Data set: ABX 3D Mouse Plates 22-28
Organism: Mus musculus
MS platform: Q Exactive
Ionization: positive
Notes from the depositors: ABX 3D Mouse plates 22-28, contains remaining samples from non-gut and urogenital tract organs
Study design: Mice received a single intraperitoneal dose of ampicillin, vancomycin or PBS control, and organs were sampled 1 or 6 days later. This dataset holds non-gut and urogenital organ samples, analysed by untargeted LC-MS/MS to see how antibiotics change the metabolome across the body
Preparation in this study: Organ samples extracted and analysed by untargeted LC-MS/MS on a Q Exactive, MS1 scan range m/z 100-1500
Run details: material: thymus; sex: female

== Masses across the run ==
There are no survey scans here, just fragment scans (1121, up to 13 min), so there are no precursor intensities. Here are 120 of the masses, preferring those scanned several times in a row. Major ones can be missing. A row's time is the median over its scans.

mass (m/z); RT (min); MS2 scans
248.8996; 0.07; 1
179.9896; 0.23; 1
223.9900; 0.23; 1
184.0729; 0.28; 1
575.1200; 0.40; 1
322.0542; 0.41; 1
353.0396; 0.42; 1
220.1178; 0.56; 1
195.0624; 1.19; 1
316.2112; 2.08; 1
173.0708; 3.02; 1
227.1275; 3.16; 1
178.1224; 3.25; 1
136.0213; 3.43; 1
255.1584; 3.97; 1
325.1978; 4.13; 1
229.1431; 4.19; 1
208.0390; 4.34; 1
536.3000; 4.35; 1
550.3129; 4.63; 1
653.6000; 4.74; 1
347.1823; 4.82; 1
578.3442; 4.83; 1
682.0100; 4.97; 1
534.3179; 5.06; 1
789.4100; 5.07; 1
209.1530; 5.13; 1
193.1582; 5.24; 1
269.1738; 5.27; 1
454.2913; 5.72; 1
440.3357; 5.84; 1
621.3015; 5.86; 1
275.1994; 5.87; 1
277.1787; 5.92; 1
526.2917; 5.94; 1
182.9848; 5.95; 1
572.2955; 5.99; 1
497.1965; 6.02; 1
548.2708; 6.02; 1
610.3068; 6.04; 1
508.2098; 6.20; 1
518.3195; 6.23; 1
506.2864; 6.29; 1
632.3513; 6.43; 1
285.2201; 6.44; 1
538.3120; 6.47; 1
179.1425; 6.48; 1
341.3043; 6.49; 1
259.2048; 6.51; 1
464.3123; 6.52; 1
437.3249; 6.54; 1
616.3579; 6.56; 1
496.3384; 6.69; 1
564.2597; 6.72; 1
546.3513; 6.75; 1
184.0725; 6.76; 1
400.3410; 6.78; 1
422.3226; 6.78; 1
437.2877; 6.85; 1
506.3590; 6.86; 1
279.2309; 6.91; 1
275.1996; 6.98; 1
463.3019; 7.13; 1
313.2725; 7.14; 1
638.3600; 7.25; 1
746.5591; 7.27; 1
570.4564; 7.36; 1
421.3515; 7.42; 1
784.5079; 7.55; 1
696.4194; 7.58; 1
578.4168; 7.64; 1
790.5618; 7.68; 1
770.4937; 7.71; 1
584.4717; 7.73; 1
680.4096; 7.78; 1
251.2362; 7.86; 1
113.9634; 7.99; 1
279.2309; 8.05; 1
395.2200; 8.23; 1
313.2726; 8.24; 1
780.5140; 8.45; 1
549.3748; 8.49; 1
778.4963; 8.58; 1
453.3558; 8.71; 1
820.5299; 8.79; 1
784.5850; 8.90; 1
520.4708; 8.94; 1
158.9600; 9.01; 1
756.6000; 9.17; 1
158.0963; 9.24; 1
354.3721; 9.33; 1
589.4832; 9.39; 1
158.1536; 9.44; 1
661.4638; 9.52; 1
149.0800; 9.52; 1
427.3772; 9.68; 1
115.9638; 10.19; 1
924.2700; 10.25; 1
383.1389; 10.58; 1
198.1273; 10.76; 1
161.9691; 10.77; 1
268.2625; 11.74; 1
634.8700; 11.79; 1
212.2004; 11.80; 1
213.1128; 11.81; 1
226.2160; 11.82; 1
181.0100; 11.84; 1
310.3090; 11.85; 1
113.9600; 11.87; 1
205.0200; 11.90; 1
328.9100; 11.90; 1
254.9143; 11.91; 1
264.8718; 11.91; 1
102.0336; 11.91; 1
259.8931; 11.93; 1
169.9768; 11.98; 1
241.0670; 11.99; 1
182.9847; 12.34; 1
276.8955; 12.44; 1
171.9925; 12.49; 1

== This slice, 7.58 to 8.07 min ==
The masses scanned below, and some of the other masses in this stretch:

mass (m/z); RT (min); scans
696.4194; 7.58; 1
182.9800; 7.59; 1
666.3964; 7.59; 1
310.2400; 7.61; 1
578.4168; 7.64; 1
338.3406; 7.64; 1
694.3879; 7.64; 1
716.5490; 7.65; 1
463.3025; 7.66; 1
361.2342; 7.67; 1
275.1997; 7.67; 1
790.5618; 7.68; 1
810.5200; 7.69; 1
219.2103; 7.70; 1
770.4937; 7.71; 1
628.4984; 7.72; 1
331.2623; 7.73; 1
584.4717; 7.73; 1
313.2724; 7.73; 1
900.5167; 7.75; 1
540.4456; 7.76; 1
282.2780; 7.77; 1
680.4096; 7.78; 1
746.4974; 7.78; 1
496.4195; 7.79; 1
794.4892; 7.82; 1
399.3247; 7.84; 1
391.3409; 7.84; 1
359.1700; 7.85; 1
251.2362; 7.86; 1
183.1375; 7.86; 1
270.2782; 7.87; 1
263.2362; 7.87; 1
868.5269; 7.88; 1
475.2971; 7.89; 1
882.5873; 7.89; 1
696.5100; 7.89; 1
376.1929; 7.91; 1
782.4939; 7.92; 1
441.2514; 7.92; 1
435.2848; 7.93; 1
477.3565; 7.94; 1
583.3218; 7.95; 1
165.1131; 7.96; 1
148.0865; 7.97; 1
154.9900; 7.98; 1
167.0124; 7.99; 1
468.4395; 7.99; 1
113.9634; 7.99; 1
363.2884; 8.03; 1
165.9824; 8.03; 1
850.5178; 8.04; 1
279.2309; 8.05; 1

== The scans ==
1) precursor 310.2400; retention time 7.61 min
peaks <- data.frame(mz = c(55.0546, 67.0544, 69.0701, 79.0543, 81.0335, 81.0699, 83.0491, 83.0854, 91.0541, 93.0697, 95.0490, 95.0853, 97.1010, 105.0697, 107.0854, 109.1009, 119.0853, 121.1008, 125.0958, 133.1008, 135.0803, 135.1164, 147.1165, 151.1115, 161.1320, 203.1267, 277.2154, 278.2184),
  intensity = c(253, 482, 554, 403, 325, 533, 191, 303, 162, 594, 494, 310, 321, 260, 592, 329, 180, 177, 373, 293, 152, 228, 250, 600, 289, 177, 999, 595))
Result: Small ions: 109.1009 C8H13+, 107.0854 C8H11+, 105.0697 C8H9+, 97.1010 C7H13+, 95.0853 C7H11+, 95.0490 C6H7O+, 93.0697 C7H9+, 91.0541 C7H7+, 83.0854 C6H11+, 83.0491 C5H7O+, 81.0699 C6H9+, 81.0335 C5H5O+, 79.0543 C6H7+, 69.0701 C5H9+, 67.0544 C5H7+, 55.0546 C4H7+.

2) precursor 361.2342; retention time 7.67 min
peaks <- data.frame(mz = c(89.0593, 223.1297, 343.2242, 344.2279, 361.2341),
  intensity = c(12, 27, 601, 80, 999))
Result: Tentative composition C20H34NaO4+. (p = 0.77).
Peaks:
361.2341 = C20H34NaO4+ (precursor)
343.2242 = C20H32NaO3+ (loss of H2O)
223.1297 = C11H20NaO3+ (loss of C9H14O)

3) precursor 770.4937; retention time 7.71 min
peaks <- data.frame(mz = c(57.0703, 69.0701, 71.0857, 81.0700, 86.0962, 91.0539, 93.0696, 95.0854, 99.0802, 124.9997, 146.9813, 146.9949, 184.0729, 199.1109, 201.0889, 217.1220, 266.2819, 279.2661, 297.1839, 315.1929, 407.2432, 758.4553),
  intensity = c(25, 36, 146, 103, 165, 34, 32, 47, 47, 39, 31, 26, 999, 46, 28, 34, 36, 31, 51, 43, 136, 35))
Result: Likely the lipid PS 35:4 (C41H72NO10P, [M+H]+). (p = 0.75).
Peaks:
407.2432 = C23H35O6+
315.1929 = C13H32O6P+
297.1839 = C20H25O2+
199.1109 = C14H15O+
184.0729 = C5H15NO4P+
99.0802 = C6H11O+
95.0854 = C7H11+
86.0962 = C5H12N+
81.0700 = C6H9+
71.0857 = C5H11+

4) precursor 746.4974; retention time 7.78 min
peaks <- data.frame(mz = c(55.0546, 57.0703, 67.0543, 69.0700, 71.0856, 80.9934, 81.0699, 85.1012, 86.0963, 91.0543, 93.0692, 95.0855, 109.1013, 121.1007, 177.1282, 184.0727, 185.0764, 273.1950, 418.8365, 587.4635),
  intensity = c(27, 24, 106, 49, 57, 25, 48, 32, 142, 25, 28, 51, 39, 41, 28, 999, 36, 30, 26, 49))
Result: Small ions: 95.0855 C7H11+, 86.0963 C5H12N+, 71.0856 C5H11+, 67.0543 C5H7+.

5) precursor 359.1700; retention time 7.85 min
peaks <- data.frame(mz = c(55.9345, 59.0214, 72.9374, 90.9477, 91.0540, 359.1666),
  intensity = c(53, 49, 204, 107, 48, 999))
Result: Reads as iron adduct ion (FeC17H35O2S+). A better scan would help confirm this. (p = 0.72)

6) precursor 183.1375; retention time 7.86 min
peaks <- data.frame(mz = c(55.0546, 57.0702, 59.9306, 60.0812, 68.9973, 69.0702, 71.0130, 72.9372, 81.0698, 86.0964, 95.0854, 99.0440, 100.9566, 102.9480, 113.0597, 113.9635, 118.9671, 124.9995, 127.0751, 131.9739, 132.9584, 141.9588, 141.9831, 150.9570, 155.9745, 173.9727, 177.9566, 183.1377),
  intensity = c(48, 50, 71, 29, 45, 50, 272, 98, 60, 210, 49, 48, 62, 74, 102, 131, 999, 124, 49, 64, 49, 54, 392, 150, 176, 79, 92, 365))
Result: Small ions: 113.0597 C6H9O2+, 81.0698 C6H9+, 71.0130 C3H3O2+, 57.0702 C4H9+.

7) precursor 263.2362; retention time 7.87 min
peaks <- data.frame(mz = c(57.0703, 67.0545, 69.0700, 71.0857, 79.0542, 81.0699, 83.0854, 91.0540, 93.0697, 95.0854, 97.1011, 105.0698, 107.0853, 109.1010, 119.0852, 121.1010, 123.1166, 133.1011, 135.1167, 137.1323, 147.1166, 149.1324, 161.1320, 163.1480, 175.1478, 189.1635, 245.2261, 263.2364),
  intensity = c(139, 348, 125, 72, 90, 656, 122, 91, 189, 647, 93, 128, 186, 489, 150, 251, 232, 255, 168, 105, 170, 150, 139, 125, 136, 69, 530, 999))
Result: Ion formula C18H31O+; adduct and structure open. (p = 1.00). Class: Fatty Acyls.
Peaks:
263.2364 = C18H31O+ (precursor)
245.2261 = C18H29+ (loss of H2O)
189.1635 = C14H21+ (loss of C4H10O)
175.1478 = C13H19+ (loss of C5H12O)
163.1480 = C12H19+ (loss of C6H12O)
161.1320 = C12H17+ (loss of C6H14O)
149.1324 = C11H17+ (loss of C7H14O)
147.1166 = C11H15+ (loss of C7H16O)
137.1323 = C10H17+ (loss of C8H14O)
135.1167 = C10H15+ (loss of C8H16O)
133.1011 = C10H13+ (loss of C8H18O)
123.1166 = C9H15+ (loss of C9H16O)
121.1010 = C9H13+ (loss of C9H18O)
119.0852 = C9H11+ (loss of C9H20O)
109.1010 = C8H13+ (loss of C10H18O)
107.0853 = C8H11+ (loss of C10H20O)
105.0698 = C8H9+ (loss of C10H22O)
97.1011 = C7H13+ (loss of C11H18O)
95.0854 = C7H11+ (loss of C11H20O)
93.0697 = C7H9+ (loss of C11H22O)
91.0540 = C7H7+ (loss of C11H24O)
83.0854 = C6H11+ (loss of C12H20O)
81.0699 = C6H9+ (loss of C12H22O)
79.0542 = C6H7+ (loss of C12H24O)
71.0857 = C5H11+ (loss of C13H20O)
69.0700 = C5H9+ (loss of C13H22O)
67.0545 = C5H7+ (loss of C13H24O)
57.0703 = C4H9+

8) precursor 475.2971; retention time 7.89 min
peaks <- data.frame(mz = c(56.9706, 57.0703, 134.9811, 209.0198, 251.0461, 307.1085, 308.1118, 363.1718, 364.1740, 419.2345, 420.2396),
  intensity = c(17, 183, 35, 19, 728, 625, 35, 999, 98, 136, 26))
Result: C28H44O4P+; most likely C28H43O4P as [M+H]+. No structure assigned. (p = 0.89). Class: Organic phosphoric acids and derivatives.
Peaks:
419.2345 = C24H36O4P+ (loss of C4H8)
363.1718 = C20H28O4P+ (loss of C8H16)
307.1085 = C16H20O4P+ (loss of C12H24)
251.0461 = C12H12O4P+
57.0703 = C4H9+

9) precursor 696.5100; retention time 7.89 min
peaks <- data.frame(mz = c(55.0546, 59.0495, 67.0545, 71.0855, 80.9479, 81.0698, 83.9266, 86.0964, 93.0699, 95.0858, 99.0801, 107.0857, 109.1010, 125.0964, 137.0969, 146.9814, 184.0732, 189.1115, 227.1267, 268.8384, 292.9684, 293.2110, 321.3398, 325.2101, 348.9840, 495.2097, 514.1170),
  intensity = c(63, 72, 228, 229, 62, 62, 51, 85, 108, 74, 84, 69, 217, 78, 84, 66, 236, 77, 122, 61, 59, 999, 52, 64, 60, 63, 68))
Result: Small ions: 125.0964 C8H13O+, 109.1010 C8H13+, 107.0857 C8H11+, 99.0801 C6H11O+, 95.0858 C7H11+, 93.0699 C7H9+, 86.0964 C5H12N+, 81.0698 C6H9+, 71.0855 C5H11+, 67.0545 C5H7+, 59.0495 C3H7O+, 55.0546 C4H7+.

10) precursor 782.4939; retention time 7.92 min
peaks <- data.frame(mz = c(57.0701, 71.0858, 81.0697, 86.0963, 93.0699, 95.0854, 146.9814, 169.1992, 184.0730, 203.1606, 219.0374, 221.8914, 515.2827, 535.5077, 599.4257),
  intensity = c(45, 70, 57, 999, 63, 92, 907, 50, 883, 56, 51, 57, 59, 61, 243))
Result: A weak lead: PC 34:5;O3, C42H74NO11P, [M+H-H2O]+. (p = 0.62).
Peaks:
599.4257 = C30H64O9P+ (loss of C12H9NO)
535.5077 = C35H67O3+
184.0730 = C5H15NO4P+
95.0854 = C7H11+
93.0699 = C7H9+
86.0963 = C5H12N+
81.0697 = C6H9+
71.0858 = C5H11+
57.0701 = C4H9+

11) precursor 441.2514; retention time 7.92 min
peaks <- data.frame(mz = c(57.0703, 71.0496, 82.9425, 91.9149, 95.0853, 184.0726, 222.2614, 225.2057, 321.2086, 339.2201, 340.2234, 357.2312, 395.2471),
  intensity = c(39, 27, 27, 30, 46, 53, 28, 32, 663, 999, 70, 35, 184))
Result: Formula candidates: C21H37N4O4S+ 0.43. Precursor loses CH2O2 to 395.2471.

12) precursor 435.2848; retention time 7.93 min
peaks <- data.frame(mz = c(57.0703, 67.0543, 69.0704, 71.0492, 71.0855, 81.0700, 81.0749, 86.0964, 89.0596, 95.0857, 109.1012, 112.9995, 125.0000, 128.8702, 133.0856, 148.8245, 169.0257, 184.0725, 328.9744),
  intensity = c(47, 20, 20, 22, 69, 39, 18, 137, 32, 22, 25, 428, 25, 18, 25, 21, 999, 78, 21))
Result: Small ions: 86.0964 C5H12N+, 71.0855 C5H11+.

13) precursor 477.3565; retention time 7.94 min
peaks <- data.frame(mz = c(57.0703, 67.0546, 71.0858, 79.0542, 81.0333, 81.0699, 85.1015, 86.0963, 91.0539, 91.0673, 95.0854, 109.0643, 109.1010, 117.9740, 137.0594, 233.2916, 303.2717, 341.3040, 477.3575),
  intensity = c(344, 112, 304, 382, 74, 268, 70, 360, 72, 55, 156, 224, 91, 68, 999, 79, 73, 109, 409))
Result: Small ions: 109.1010 C8H13+, 109.0643 C7H9O+, 95.0854 C7H11+, 91.0539 C7H7+, 86.0963 C5H12N+, 85.1015 C6H13+, 81.0699 C6H9+, 81.0333 C5H5O+, 79.0542 C6H7+, 71.0858 C5H11+, 67.0546 C5H7+, 57.0703 C4H9+.

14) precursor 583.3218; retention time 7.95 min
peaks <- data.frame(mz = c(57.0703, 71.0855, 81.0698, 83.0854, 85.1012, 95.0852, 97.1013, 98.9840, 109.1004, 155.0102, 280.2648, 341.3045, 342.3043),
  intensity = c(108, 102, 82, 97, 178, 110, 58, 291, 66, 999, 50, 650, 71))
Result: Likely the lipid LPI 18:0 (C27H53O12P, [M+H-H2O]+). (p = 0.82).
Peaks:
341.3045 = C21H41O3+
155.0102 = C3H8O5P+
109.1004 = C8H13+
98.9840 = H4O4P+
97.1013 = C7H13+
95.0852 = C7H11+
85.1012 = C6H13+
83.0854 = C6H11+
81.0698 = C6H9+
71.0855 = C5H11+
57.0703 = C4H9+

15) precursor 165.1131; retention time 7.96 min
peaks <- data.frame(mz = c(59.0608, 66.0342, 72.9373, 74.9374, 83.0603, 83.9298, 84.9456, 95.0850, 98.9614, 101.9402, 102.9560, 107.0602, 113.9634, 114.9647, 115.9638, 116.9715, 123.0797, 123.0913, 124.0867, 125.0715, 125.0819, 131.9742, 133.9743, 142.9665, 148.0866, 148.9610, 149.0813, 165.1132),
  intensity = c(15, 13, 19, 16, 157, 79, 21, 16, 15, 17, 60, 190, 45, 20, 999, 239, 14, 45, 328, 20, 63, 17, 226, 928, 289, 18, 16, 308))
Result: Tentative composition C8H13N4+. Much of the strong signal is not assigned to this ion.

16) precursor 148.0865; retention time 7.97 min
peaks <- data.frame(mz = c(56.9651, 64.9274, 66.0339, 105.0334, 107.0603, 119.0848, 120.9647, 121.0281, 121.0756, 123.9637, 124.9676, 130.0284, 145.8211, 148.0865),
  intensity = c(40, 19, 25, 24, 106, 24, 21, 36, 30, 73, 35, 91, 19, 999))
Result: Tentative composition C8H10N3+.

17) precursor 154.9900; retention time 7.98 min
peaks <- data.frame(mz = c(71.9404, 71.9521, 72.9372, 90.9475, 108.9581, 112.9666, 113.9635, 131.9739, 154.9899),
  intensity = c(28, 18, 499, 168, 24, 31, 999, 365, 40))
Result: Reads as inorganic or metal-containing ion. (p = 0.80)

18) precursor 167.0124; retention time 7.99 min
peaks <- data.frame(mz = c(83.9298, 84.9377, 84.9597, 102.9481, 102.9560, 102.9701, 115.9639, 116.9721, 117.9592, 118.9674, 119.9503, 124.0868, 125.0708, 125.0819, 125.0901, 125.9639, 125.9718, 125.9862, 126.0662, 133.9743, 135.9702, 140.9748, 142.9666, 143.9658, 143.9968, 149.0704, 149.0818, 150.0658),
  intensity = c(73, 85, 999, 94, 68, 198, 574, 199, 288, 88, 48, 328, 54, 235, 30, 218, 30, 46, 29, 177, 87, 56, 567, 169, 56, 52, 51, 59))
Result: Reads as inorganic or metal-containing ion. (p = 0.80)

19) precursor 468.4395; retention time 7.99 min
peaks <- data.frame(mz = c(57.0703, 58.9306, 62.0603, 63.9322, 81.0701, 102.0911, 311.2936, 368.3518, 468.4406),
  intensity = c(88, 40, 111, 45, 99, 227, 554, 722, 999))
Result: Likely CCCCCCCCCCCCCCCCCC(=O)OCCN1C(C)(C)CC(O)CC1(C)C or a close isomer (C29H57NO3, [M+H]+). (p = 0.71). Class: Fatty Acyls.
Peaks:
468.4406 = C29H58NO3+ (precursor)
368.3518 = C23H46NO2+ (loss of C6H12O)
311.2936 = C20H39O2+ (loss of C9H19NO)
102.0911 = C5H12NO+
81.0701 = C6H9+
62.0603 = C2H8NO+
57.0703 = C4H9+

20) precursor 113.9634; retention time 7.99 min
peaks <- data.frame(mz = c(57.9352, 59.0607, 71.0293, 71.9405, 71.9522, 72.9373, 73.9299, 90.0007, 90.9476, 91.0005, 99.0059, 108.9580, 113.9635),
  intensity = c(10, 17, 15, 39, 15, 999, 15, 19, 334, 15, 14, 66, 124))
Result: Reads as iron adduct ion (FeC2H4NO+). (p = 0.97)

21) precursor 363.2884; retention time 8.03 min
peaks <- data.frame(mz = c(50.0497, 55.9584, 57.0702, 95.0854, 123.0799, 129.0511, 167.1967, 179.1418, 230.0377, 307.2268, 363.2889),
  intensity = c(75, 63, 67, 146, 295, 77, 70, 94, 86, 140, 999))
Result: Tentative composition C23H39O3+. (p = 0.72).
Chance of each structure for C23H38O3 [M+H]+:
tetradecyl 4-methoxy-3-methylbenzoate, CCCCCCCCCCCCCCOC(=O)c1ccc(OC)c(C)c1 9%
ethyl 3-dodecoxy-4,5-dimethylbenzoate, CCCCCCCCCCCCOc1cc(C(=O)OCC)cc(C)c1C 3%
not listed 88%
Peaks:
363.2889 = C23H39O3+ (precursor)
307.2268 = C19H31O3+ (loss of C4H8)
179.1418 = C12H19O+ (loss of C11H20O2)
123.0799 = C8H11O+
95.0854 = C7H11+
57.0702 = C4H9+

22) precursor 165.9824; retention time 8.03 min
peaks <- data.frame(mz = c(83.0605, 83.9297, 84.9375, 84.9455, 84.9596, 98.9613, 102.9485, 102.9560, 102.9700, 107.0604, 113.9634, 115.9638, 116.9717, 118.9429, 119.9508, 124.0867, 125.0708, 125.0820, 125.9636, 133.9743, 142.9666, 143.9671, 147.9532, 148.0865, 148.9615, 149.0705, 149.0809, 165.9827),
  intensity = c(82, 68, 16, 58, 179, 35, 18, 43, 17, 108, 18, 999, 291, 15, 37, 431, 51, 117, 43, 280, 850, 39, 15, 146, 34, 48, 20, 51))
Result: Reads as inorganic or metal-containing ion. (p = 0.80)

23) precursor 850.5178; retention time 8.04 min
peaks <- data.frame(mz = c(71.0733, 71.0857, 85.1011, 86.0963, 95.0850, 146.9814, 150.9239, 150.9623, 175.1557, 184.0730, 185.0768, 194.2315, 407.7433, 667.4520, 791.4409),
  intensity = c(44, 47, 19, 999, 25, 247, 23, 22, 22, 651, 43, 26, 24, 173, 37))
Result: Tentative composition C44H78NNaO11P+. (p = 0.69).
Chance of each structure for C44H78NO11P [M+Na]+:
CCCCCC=CCC1C(=CC2OC2CCCC(=O)OC(COC(=O)CCCCCCCCCCCCCCC)COP(=O)([O-])OCC[N+](C)(C)C)C(=O)CC1O 21%
CCCCCCC=CCCCCCCCC(=O)OCC(COP(=O)([O-])OCC[N+](C)(C)C)OC(=O)CCCC=CCC1C(O)CC(=O)C1C=CC(O)CCCCC 6%
CCCCCCCCCCCCCCCC(=O)OCC(COP(=O)([O-])OCC[N+](C)(C)C)OC(=O)CCCC=CCC1OC1C=C1C(=O)CC(O)C1CCCCC 5%
CCCCCCC=CCCCCCCCC(=O)OC(COC(=O)CCCC=CCC1C(O)CC(=O)C1C=CC(O)CCCCC)COP(=O)([O-])OCC[N+](C)(C)C 4%
not listed 64%
Peaks:
146.9814 = C2H5NaO4P+
86.0963 = C5H12N+
71.0857 = C5H11+

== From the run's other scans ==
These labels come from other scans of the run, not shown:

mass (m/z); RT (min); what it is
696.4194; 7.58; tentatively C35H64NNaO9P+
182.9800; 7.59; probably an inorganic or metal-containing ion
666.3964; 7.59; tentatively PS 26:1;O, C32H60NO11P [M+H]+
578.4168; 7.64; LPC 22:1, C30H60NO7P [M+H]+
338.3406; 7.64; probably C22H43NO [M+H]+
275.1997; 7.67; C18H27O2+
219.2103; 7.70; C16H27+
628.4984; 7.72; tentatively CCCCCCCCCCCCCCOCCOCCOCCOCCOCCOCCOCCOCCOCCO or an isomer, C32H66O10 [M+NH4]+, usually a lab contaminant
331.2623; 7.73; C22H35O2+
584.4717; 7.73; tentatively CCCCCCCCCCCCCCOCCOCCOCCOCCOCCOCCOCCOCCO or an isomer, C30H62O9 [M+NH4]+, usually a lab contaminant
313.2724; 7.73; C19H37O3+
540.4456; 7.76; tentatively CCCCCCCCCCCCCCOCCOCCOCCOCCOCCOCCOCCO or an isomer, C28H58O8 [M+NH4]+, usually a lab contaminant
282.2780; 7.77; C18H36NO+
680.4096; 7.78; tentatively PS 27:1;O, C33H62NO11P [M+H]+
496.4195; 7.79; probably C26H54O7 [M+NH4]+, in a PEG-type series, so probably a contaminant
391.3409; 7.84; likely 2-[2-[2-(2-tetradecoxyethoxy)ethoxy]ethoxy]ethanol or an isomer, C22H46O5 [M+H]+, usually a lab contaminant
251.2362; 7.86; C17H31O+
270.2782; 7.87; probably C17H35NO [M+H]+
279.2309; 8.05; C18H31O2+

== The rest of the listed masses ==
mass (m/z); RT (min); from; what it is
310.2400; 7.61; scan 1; unknown
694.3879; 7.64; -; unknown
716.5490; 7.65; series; probably an ethoxylated polymer, one of a series 44.026 Da apart in neutral mass
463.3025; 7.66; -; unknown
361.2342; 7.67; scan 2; tentatively C20H34NaO4+
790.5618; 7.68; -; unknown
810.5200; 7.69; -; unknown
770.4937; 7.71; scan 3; likely PS 35:4, C41H72NO10P [M+H]+
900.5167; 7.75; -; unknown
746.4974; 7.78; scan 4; unknown
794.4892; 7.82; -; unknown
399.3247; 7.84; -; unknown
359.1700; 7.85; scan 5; probably an iron adduct ion
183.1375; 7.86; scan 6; unknown
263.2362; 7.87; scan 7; C18H31O+
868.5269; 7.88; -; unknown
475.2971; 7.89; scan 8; probably C28H43O4P [M+H]+
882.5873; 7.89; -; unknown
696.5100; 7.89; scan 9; unknown
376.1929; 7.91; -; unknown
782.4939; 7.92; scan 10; tentatively PC 34:5;O3, C42H74NO11P [M+H-H2O]+
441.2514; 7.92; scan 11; unknown
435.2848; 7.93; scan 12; unknown
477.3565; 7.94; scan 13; unknown
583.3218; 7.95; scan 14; likely LPI 18:0, C27H53O12P [M+H-H2O]+
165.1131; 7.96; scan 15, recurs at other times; tentatively C8H13N4+ (the spectrum may be mixed) (perhaps background, or a peak's tail)
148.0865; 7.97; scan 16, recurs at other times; tentatively C8H10N3+ (perhaps background, or a peak's tail)
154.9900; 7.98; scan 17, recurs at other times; probably an inorganic or metal-containing ion (perhaps background, or a peak's tail)
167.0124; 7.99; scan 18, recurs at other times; probably an inorganic or metal-containing ion (perhaps background, or a peak's tail)
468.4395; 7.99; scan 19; likely CCCCCCCCCCCCCCCCCC(=O)OCCN1C(C)(C)CC(O)CC1(C)C or an isomer, C29H57NO3 [M+H]+, usually a lab contaminant
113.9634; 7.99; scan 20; probably an iron adduct ion
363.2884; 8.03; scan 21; tentatively C23H39O3+
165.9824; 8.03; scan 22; probably an inorganic or metal-containing ion
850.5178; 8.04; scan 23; tentatively C44H78NNaO11P+